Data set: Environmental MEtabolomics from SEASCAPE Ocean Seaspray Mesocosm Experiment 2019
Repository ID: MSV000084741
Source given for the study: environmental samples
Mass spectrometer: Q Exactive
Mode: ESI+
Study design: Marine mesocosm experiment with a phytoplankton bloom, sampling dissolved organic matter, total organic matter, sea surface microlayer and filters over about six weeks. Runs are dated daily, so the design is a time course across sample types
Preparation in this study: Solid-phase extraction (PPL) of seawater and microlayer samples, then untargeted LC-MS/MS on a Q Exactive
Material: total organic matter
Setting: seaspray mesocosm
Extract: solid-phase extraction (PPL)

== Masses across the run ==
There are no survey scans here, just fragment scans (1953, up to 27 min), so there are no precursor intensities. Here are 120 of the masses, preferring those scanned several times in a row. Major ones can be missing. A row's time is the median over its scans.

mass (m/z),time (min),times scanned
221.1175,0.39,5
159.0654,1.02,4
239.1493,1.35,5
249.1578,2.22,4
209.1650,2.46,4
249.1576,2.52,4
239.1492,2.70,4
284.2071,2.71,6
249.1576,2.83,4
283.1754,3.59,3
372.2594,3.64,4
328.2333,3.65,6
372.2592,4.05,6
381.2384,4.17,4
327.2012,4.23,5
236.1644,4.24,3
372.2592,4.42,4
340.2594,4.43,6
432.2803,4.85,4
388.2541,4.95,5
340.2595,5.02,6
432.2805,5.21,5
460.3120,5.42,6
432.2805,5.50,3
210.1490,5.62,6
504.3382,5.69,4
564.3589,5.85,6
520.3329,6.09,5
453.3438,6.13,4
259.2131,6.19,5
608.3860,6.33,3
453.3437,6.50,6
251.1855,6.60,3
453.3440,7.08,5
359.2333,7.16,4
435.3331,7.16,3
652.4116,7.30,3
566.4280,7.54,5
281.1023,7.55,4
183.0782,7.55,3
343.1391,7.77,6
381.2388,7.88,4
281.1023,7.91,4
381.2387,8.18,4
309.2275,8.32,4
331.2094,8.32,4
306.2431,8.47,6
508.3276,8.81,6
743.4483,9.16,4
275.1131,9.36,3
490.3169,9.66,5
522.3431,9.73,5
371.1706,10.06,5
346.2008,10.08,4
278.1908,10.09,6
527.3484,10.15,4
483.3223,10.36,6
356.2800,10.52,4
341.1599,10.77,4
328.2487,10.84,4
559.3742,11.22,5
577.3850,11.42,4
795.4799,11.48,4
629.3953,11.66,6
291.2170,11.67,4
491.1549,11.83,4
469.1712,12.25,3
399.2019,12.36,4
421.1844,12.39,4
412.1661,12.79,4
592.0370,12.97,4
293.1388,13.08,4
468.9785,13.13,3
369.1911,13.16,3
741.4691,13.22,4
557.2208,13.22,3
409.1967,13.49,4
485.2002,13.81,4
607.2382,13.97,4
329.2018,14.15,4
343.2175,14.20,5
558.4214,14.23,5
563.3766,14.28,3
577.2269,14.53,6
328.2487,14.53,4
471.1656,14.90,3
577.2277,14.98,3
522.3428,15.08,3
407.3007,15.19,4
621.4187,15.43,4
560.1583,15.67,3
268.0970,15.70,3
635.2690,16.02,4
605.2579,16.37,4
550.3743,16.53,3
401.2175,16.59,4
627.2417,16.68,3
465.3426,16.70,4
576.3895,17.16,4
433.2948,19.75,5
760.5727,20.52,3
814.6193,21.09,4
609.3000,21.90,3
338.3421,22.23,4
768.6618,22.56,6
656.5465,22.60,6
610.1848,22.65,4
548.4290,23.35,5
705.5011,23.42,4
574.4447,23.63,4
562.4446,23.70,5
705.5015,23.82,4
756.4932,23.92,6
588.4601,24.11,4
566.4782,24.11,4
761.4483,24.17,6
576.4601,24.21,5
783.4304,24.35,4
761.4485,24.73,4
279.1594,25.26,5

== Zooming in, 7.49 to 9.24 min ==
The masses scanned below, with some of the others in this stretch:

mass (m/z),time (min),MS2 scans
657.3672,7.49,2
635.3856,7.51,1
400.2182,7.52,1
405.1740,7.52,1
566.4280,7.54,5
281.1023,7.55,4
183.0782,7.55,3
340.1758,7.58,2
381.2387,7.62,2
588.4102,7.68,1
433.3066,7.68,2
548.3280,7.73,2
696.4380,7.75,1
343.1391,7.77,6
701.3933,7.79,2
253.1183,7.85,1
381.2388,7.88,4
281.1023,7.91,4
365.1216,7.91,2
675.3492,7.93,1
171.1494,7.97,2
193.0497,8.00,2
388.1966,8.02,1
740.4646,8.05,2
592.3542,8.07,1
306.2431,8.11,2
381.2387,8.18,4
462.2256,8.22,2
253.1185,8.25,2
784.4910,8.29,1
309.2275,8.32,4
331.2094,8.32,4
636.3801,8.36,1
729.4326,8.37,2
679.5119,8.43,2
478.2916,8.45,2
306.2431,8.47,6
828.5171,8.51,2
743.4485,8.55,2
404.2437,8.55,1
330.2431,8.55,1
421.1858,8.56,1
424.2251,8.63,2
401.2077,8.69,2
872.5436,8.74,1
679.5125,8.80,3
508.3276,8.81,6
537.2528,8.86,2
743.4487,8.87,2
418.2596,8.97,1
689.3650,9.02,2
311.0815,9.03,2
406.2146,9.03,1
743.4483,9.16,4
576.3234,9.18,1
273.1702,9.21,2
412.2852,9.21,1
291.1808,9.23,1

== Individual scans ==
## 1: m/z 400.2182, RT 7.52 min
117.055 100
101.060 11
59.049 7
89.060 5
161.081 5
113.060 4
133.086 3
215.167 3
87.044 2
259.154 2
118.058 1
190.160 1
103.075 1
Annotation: Likely formula C16H30O10 ([M+NH4]+, ion C16H34NO10+). Confidence 0.96.
Assigned peaks:
  161.081 C7H13O4+
  117.055 C5H9O3+
  113.060 C6H9O2+
  101.060 C5H9O2+
  89.060 C4H9O2+
  59.049 C3H7O+
Ranked candidates for C16H30O10 [M+NH4]+:
  COC(=O)COCCOCCOCCOCCOCCOCC(=O)OC (47%)
  O=C(O)CCOCCOCCOCCOCCOCCOCCC(=O)O (4%)
  not listed (49%)

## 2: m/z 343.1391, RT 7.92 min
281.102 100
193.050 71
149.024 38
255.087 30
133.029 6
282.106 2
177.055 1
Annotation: Likely formula C16H22O8 ([M+H]+, ion C16H23O8+). Confidence 1.00.
Assigned peaks:
  281.102 C14H17O6+ (loss of C2H6O2)
  255.087 C12H15O6+ (loss of C4H8O2)
  193.050 C10H9O4+
  149.024 C8H5O3+
  133.029 C8H5O2+
Ranked candidates for C16H22O8 [M+H]+:
  bis[2-(2-hydroxyethoxy)ethyl] benzene-1,3-dicarboxylate, O=C(OCCOCCO)c1cccc(C(=O)OCCOCCO)c1 (11%)
  bis[2-(2-hydroxyethoxy)ethyl] benzene-1,4-dicarboxylate, O=C(OCCOCCO)c1ccc(C(=O)OCCOCCO)cc1 (10%)
  not listed (79%)

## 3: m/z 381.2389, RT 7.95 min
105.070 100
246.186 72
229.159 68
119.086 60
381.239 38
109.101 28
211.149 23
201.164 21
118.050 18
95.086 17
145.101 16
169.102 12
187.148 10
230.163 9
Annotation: Formula C20H32N2O5 ([M+H]+), rings plus double bonds: 6. No structure assigned.
Assigned peaks:
  381.239 C20H33N2O5+ precursor
  246.186 C16H24NO+
  229.159 C16H21O+
  201.164 C15H21+
  187.148 C14H19+
  169.102 C13H13+
  145.101 C11H13+
  119.086 C9H11+
  118.050 C4H8NO3+
  109.101 C8H13+
  105.070 C8H9+
  95.086 C7H11+

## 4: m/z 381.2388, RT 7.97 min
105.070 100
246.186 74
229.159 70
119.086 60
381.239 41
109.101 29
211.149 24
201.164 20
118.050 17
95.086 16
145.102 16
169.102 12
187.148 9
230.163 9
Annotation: Best formula C20H32N2O5 as [M+H]+; not identified further.
Assigned peaks:
  381.239 C20H33N2O5+ precursor
  246.186 C16H24NO+
  229.159 C16H21O+
  201.164 C15H21+
  187.148 C14H19+
  169.102 C13H13+
  145.102 C11H13+
  119.086 C9H11+
  118.050 C4H8NO3+
  109.101 C8H13+
  105.070 C8H9+
  95.086 C7H11+

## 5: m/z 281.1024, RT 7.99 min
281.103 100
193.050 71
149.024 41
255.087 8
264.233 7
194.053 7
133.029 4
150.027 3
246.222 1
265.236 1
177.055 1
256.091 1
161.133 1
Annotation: Best ion formula, uncertain: C14H17O6+. Confidence 0.64.
Assigned peaks:
  281.103 C14H17O6+ precursor
  255.087 C12H15O6+ (loss of C2H2)
  193.050 C10H9O4+ (loss of C4H8O2)
  149.024 C8H5O3+
  133.029 C8H5O2+

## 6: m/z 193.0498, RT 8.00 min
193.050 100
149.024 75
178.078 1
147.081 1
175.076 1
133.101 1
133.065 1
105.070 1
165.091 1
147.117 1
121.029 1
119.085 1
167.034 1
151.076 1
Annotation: Composition C10H9O4+; not identified further. Confidence 0.98.
Assigned peaks:
  193.050 C10H9O4+ precursor
  149.024 C8H5O3+ (loss of C2H4O)

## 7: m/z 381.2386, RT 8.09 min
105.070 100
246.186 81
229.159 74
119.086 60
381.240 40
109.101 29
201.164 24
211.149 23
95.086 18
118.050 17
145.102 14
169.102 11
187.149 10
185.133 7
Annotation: Formula C20H32N2O5 ([M+H]+), rings plus double bonds: 6. No structure assigned.
Assigned peaks:
  381.240 C20H33N2O5+ precursor
  246.186 C16H24NO+
  229.159 C16H21O+
  201.164 C15H21+
  187.149 C14H19+
  185.133 C14H17+
  169.102 C13H13+
  145.102 C11H13+
  119.086 C9H11+
  118.050 C4H8NO3+
  109.101 C8H13+
  105.070 C8H9+
  95.086 C7H11+

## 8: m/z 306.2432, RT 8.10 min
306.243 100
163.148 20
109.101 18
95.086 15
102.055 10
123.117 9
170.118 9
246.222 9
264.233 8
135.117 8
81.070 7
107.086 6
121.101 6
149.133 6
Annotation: Composition C19H32NO2+; not identified further. Confidence 0.99.
Assigned peaks:
  306.243 C19H32NO2+ precursor
  264.233 C17H30NO+ (loss of C2H2O)
  246.222 C17H28N+ (loss of C2H4O2)
  170.118 C9H16NO2+
  163.148 C12H19+
  149.133 C11H17+
  135.117 C10H15+
  123.117 C9H15+
  121.101 C9H13+
  109.101 C8H13+
  107.086 C8H11+
  102.055 C4H8NO2+
  95.086 C7H11+
  81.070 C6H9+

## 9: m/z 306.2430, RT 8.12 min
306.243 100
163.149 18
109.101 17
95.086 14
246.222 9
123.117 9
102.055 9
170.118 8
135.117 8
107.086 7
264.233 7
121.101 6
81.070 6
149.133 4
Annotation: Composition C19H32NO2+; not identified further. Confidence 0.99.
Assigned peaks:
  306.243 C19H32NO2+ precursor
  264.233 C17H30NO+ (loss of C2H2O)
  246.222 C17H28N+ (loss of C2H4O2)
  170.118 C9H16NO2+
  163.149 C12H19+
  149.133 C11H17+
  135.117 C10H15+
  123.117 C9H15+
  121.101 C9H13+
  109.101 C8H13+
  107.086 C8H11+
  102.055 C4H8NO2+
  95.086 C7H11+
  81.070 C6H9+

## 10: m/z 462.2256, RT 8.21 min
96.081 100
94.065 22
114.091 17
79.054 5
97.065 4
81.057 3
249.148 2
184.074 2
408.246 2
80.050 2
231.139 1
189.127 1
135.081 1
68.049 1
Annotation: Ranked ion formulas (unconfirmed): C21H37NO8P+, score 0.61. The first would be C21H36NO8P as [M+H]+. Assuming C21H37NO8P+: peaks explained: 114.091 C6H12NO+, 97.065 C6H9O+, 96.081 C6H10N+, 94.065 C6H8N+, 79.054 C6H7+. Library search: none.

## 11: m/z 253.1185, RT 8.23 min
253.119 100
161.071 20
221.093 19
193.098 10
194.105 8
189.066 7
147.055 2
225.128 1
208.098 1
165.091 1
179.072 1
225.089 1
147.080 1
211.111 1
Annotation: Likely formula C12H16N2O4 ([M+H]+, ion C12H17N2O4+). Confidence 0.97.
Assigned peaks:
  253.119 C12H17N2O4+ precursor
  221.093 C11H13N2O3+ (loss of CH4O)
  208.098 C11H14NO3+ (loss of CH3NO)
  194.105 C10H14N2O2+•
  193.098 C10H13N2O2+ (loss of C2H4O2)
  189.066 C10H9N2O2+
  165.091 C10H13O2+ (loss of C2H4N2O2)
  161.071 C9H9N2O+ (loss of C3H8O3)
  147.080 C10H11O+
  147.055 C8H7N2O+
Ranked candidates for C12H16N2O4 [M+H]+:
  methyl 3-[5-(3-methoxy-3-oxopropyl)pyrazin-2-yl]propanoate, COC(=O)CCc1cnc(CCC(=O)OC)cn1 (11%)
  not listed (89%)

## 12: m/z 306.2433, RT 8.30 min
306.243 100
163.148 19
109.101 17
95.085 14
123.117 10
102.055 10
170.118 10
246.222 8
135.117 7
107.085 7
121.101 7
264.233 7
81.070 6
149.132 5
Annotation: Composition C19H32NO2+; not identified further. Confidence 0.99.
Assigned peaks:
  306.243 C19H32NO2+ precursor
  264.233 C17H30NO+ (loss of C2H2O)
  246.222 C17H28N+ (loss of C2H4O2)
  170.118 C9H16NO2+
  163.148 C12H19+
  149.132 C11H17+
  135.117 C10H15+
  123.117 C9H15+
  121.101 C9H13+
  109.101 C8H13+
  107.085 C8H11+
  102.055 C4H8NO2+
  95.085 C7H11+
  81.070 C6H9+

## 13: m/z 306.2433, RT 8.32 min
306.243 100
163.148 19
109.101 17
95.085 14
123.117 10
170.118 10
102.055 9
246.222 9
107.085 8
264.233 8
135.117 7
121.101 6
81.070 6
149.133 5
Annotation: Composition C19H32NO2+; not identified further. Confidence 0.99.
Assigned peaks:
  306.243 C19H32NO2+ precursor
  264.233 C17H30NO+ (loss of C2H2O)
  246.222 C17H28N+ (loss of C2H4O2)
  170.118 C9H16NO2+
  163.148 C12H19+
  149.133 C11H17+
  135.117 C10H15+
  123.117 C9H15+
  121.101 C9H13+
  109.101 C8H13+
  107.085 C8H11+
  102.055 C4H8NO2+
  95.085 C7H11+
  81.070 C6H9+

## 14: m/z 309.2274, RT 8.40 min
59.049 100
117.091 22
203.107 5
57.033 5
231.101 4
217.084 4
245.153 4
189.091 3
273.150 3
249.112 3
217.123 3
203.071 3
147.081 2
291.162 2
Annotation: Likely formula C15H32O6 ([M+H]+, ion C15H33O6+). Confidence 0.90.
Assigned peaks:
  117.091 C6H13O2+
  59.049 C3H7O+
  57.033 C3H5O+
Ranked candidates for C15H32O6 [M+H]+:
  PPG (5), CC(O)COC(C)COC(C)COC(C)COC(C)CO (24%)
  not listed (76%)

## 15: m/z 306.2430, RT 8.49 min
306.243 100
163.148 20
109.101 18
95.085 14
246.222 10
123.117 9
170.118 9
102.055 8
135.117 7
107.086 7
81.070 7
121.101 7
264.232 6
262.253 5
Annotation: Composition C19H32NO2+; not identified further. Confidence 0.99.
Assigned peaks:
  306.243 C19H32NO2+ precursor
  264.232 C17H30NO+ (loss of C2H2O)
  262.253 C18H32N+ (loss of CO2)
  246.222 C17H28N+ (loss of C2H4O2)
  170.118 C9H16NO2+
  163.148 C12H19+
  135.117 C10H15+
  123.117 C9H15+
  121.101 C9H13+
  109.101 C8H13+
  107.086 C8H11+
  102.055 C4H8NO2+
  95.085 C7H11+
  81.070 C6H9+

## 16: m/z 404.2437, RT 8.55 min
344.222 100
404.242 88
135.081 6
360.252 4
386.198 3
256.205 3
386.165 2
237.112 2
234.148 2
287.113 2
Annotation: Best ion formula, uncertain: C23H34NO5+. Confidence 0.68.
Assigned peaks:
  404.242 C23H34NO5+ precursor
  360.252 C22H34NO3+ (loss of CO2)
  344.222 C21H30NO3+ (loss of C2H4O2)
  135.081 C9H11O+

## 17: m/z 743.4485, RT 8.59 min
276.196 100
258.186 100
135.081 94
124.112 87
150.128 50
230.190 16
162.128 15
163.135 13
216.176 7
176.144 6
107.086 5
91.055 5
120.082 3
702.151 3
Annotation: Low-mass fragments fit 162.128 C11H16N+, 150.128 C10H16N+, 135.081 C9H11O+, 124.112 C8H14N+. Formula: undetermined. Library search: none.

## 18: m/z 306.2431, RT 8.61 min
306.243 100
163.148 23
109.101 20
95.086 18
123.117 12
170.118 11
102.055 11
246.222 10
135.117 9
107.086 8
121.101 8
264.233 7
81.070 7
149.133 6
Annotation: Composition C19H32NO2+; not identified further. Confidence 0.99.
Assigned peaks:
  306.243 C19H32NO2+ precursor
  264.233 C17H30NO+ (loss of C2H2O)
  246.222 C17H28N+ (loss of C2H4O2)
  170.118 C9H16NO2+
  163.148 C12H19+
  149.133 C11H17+
  135.117 C10H15+
  123.117 C9H15+
  121.101 C9H13+
  109.101 C8H13+
  107.086 C8H11+
  102.055 C4H8NO2+
  95.086 C7H11+
  81.070 C6H9+

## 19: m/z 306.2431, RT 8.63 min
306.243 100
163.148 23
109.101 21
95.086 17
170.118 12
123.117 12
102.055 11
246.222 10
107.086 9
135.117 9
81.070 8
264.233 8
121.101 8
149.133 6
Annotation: Composition C19H32NO2+; not identified further. Confidence 0.99.
Assigned peaks:
  306.243 C19H32NO2+ precursor
  264.233 C17H30NO+ (loss of C2H2O)
  246.222 C17H28N+ (loss of C2H4O2)
  170.118 C9H16NO2+
  163.148 C12H19+
  149.133 C11H17+
  135.117 C10H15+
  123.117 C9H15+
  121.101 C9H13+
  109.101 C8H13+
  107.086 C8H11+
  102.055 C4H8NO2+
  95.086 C7H11+
  81.070 C6H9+

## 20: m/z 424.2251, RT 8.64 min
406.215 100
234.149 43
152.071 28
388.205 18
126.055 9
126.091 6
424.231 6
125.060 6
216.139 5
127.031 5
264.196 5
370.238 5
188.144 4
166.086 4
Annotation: Likely formula C23H34ClNO4 ([M+H]+, ion C23H35ClNO4+). Confidence 0.90.
Assigned peaks:
  406.215 C23H33ClNO3+ (loss of H2O)
  388.205 C23H31ClNO2+ (loss of 2 H2O)
  370.238 C23H32NO3+
  264.196 C16H26NO2+
  234.149 C14H20NO2+
  216.139 C14H18NO+
  188.144 C13H18N+
  166.086 C9H12NO2+
  152.071 C8H10NO2+
  127.031 C7H8Cl+
  126.091 C7H12NO+
  126.055 C6H8NO2+
  125.060 C7H9O2+

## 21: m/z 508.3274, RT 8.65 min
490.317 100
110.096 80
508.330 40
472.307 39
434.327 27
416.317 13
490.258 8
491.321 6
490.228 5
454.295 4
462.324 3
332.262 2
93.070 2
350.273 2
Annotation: Composition C28H46NO7+; not identified further. Confidence 0.99.
Assigned peaks:
  508.330 C28H46NO7+ precursor
  490.317 C28H44NO6+ (loss of H2O)
  472.307 C28H42NO5+ (loss of 2 H2O)
  454.295 C28H40NO4+ (loss of 3 H2O)
  434.327 C26H44NO4+ (loss of C2H2O3)
  416.317 C26H42NO3+ (loss of C2H4O4)
  110.096 C7H12N+

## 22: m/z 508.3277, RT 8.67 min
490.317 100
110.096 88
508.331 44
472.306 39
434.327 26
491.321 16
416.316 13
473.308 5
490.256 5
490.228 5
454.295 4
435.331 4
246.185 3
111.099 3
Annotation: Composition C28H46NO7+; not identified further. Confidence 0.99.
Assigned peaks:
  508.331 C28H46NO7+ precursor
  490.317 C28H44NO6+ (loss of H2O)
  472.306 C28H42NO5+ (loss of 2 H2O)
  454.295 C28H40NO4+ (loss of 3 H2O)
  434.327 C26H44NO4+ (loss of C2H2O3)
  416.316 C26H42NO3+ (loss of C2H4O4)
  110.096 C7H12N+

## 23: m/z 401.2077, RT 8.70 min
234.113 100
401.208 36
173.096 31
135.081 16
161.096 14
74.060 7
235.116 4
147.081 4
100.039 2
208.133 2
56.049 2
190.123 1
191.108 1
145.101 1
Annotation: Likely formula C22H28N2O5 ([M+H]+, ion C22H29N2O5+). Confidence 0.88.
Assigned peaks:
  401.208 C22H29N2O5+ precursor
  234.113 C13H16NO3+
  173.096 C12H13O+
  161.096 C11H13O+
  147.081 C10H11O+
  135.081 C9H11O+
  74.060 C3H8NO+
Ranked candidates for C22H28N2O5 [M+H]+:
  CC(Cc1ccc(OCC2CNC(=O)O2)cc1)NCC(O)COc1ccccc1 (in silico) (20%)
  not listed (80%)

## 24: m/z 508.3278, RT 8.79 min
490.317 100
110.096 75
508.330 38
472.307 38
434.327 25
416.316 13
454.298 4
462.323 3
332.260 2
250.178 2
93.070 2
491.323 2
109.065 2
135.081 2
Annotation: Composition C28H46NO7+; not identified further. Confidence 0.99.
Assigned peaks:
  508.330 C28H46NO7+ precursor
  490.317 C28H44NO6+ (loss of H2O)
  472.307 C28H42NO5+ (loss of 2 H2O)
  434.327 C26H44NO4+ (loss of C2H2O3)
  416.316 C26H42NO3+ (loss of C2H4O4)
  110.096 C7H12N+

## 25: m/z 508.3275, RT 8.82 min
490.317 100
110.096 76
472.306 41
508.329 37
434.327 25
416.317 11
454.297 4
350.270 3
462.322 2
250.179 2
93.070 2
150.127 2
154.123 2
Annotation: Composition C28H46NO7+; not identified further. Confidence 0.99.
Assigned peaks:
  508.329 C28H46NO7+ precursor
  490.317 C28H44NO6+ (loss of H2O)
  472.306 C28H42NO5+ (loss of 2 H2O)
  434.327 C26H44NO4+ (loss of C2H2O3)
  416.317 C26H42NO3+ (loss of C2H4O4)
  110.096 C7H12N+

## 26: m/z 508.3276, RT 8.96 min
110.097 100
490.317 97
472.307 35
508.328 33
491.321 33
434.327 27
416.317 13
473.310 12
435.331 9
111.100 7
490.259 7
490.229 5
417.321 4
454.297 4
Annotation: Composition C28H46NO7+; not identified further. Confidence 0.99.
Assigned peaks:
  508.328 C28H46NO7+ precursor
  490.317 C28H44NO6+ (loss of H2O)
  472.307 C28H42NO5+ (loss of 2 H2O)
  434.327 C26H44NO4+ (loss of C2H2O3)
  416.317 C26H42NO3+ (loss of C2H4O4)
  110.097 C7H12N+

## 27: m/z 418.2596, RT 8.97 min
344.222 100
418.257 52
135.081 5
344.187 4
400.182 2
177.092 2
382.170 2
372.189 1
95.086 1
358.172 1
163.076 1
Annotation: Likely formula C24H35NO5 ([M+H]+, ion C24H36NO5+). Confidence 0.85.
Assigned peaks:
  418.257 C24H36NO5+ precursor
  344.222 C21H30NO3+ (loss of C3H6O2)
  344.187 C20H26NO4+ (loss of C4H10O)
  135.081 C9H11O+

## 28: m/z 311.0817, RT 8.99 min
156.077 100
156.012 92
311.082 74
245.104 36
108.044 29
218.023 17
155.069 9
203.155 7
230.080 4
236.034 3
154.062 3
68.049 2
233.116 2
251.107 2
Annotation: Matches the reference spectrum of Sulfadimethoxine. Formula C12H14N4O4S, ion [M+H]+, structure COc1cc(NS(=O)(=O)c2ccc(N)cc2)nc(OC)n1.
Assigned peaks:
  311.082 C12H15N4O4S+ precursor
  245.104 C12H13N4O2+ (loss of H2O2S)
  218.023 C6H8N3O4S+ (piece *S(=O)(=O)Nc1cc(OC)nc(OC)n1)
  156.077 C6H10N3O2+ (piece *Nc1cc(OC)nc(OC)n1)
  156.012 C6H6NO2S+ (piece *S(=O)(=O)c1ccc(N)cc1)
  154.062 C6H8N3O2+ (piece *Nc1cc(OC)nc(OC)n1)
  108.044 C6H6NO+

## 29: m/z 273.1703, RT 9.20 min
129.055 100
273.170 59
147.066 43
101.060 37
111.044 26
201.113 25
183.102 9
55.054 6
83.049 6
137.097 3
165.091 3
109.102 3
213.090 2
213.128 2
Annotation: Composition C14H25O5+; not identified further. Confidence 0.98.
Assigned peaks:
  273.170 C14H25O5+ precursor
  201.113 C10H17O4+ (loss of C4H8O)
  183.102 C10H15O3+ (loss of C4H10O2)
  147.066 C6H11O4+
  129.055 C6H9O3+
  111.044 C6H7O2+
  101.060 C5H9O2+
  83.049 C5H7O+
  55.054 C4H7+

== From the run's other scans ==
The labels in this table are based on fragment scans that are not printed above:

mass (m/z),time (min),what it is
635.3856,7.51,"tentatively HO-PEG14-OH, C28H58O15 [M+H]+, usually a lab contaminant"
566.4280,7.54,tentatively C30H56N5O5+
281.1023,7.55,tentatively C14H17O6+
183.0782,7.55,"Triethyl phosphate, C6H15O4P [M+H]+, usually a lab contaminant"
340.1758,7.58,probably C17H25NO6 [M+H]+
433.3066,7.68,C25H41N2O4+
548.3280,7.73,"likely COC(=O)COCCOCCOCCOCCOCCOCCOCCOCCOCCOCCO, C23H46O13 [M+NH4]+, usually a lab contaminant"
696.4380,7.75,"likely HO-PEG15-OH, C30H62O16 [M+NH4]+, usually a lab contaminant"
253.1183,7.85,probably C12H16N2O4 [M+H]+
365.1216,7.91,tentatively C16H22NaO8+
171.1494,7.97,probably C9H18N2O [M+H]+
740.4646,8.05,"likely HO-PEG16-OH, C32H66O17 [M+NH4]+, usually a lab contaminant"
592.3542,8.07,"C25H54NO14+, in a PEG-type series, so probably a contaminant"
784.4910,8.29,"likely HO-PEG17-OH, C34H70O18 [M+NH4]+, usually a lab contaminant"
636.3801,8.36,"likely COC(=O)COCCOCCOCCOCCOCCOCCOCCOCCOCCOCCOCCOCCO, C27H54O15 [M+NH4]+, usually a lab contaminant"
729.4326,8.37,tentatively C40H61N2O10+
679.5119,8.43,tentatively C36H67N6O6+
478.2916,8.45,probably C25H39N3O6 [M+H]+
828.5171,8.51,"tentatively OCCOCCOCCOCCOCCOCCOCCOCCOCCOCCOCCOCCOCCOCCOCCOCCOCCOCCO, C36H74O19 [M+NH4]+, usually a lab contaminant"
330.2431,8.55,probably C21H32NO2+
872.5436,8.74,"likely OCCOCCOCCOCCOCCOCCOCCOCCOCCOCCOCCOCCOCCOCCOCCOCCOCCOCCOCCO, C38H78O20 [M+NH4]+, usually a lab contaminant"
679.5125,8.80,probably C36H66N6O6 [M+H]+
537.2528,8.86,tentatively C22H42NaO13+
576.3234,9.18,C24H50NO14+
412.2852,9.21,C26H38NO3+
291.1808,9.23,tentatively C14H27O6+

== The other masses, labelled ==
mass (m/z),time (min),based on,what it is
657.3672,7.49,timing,"probably [M+Na]+ of the molecule that gives 635.3856 (tentatively HO-PEG14-OH), usually a lab contaminant"
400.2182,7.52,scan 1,probably C16H30O10 [M+NH4]+
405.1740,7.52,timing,probably [M+Na]+ of the molecule that gives 400.2182 (C16H30O10)
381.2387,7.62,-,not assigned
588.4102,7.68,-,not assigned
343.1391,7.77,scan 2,probably C16H22O8 [M+H]+
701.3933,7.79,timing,"probably [M+Na]+ of the molecule that gives 696.4380 (likely HO-PEG15-OH), usually a lab contaminant"
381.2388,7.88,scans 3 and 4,probably C20H32N2O5 [M+H]+
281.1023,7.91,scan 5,tentatively C14H17O6+
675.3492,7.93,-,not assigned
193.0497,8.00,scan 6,C10H9O4+
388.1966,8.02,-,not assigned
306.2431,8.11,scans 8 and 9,C19H32NO2+
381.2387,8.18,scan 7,probably C20H32N2O5 [M+H]+
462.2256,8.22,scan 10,not assigned
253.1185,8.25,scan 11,probably C12H16N2O4 [M+H]+
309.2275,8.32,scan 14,probably C15H32O6 [M+H]+
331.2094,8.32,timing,probably [M+Na]+ of the molecule that gives 309.2275 (C15H32O6)
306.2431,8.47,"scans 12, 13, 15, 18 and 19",C19H32NO2+
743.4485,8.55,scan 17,not assigned
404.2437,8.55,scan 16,tentatively C23H34NO5+
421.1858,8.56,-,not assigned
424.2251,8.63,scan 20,probably C23H34ClNO4 [M+H]+
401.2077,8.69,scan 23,probably C22H28N2O5 [M+H]+
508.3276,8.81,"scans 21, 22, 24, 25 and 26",C28H46NO7+
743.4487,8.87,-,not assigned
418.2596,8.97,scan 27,probably C24H35NO5 [M+H]+
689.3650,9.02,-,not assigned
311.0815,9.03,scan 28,"putatively Sulfadimethoxine, C12H14N4O4S [M+H]+, often an added standard"
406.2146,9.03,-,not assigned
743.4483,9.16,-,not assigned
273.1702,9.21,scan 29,C14H25O5+

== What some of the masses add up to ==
- At 7.51 min, 2 masses probably come from one molecule, tentatively HO-PEG14-OH (C28H58O15), usually a lab contaminant: 635.3856 [M+H]+ and 657.3672 [M+Na]+.
- At 7.52 min, 2 masses probably come from one molecule, C16H30O10: 400.2182 [M+NH4]+ and 405.1740 [M+Na]+.
- At 7.75 min, 2 masses probably come from one molecule, likely HO-PEG15-OH (C30H62O16), usually a lab contaminant: 696.4380 [M+NH4]+ and 701.3933 [M+Na]+.
- At 8.32 min, 2 masses probably come from one molecule, C15H32O6: 309.2275 [M+H]+ and 331.2094 [M+Na]+.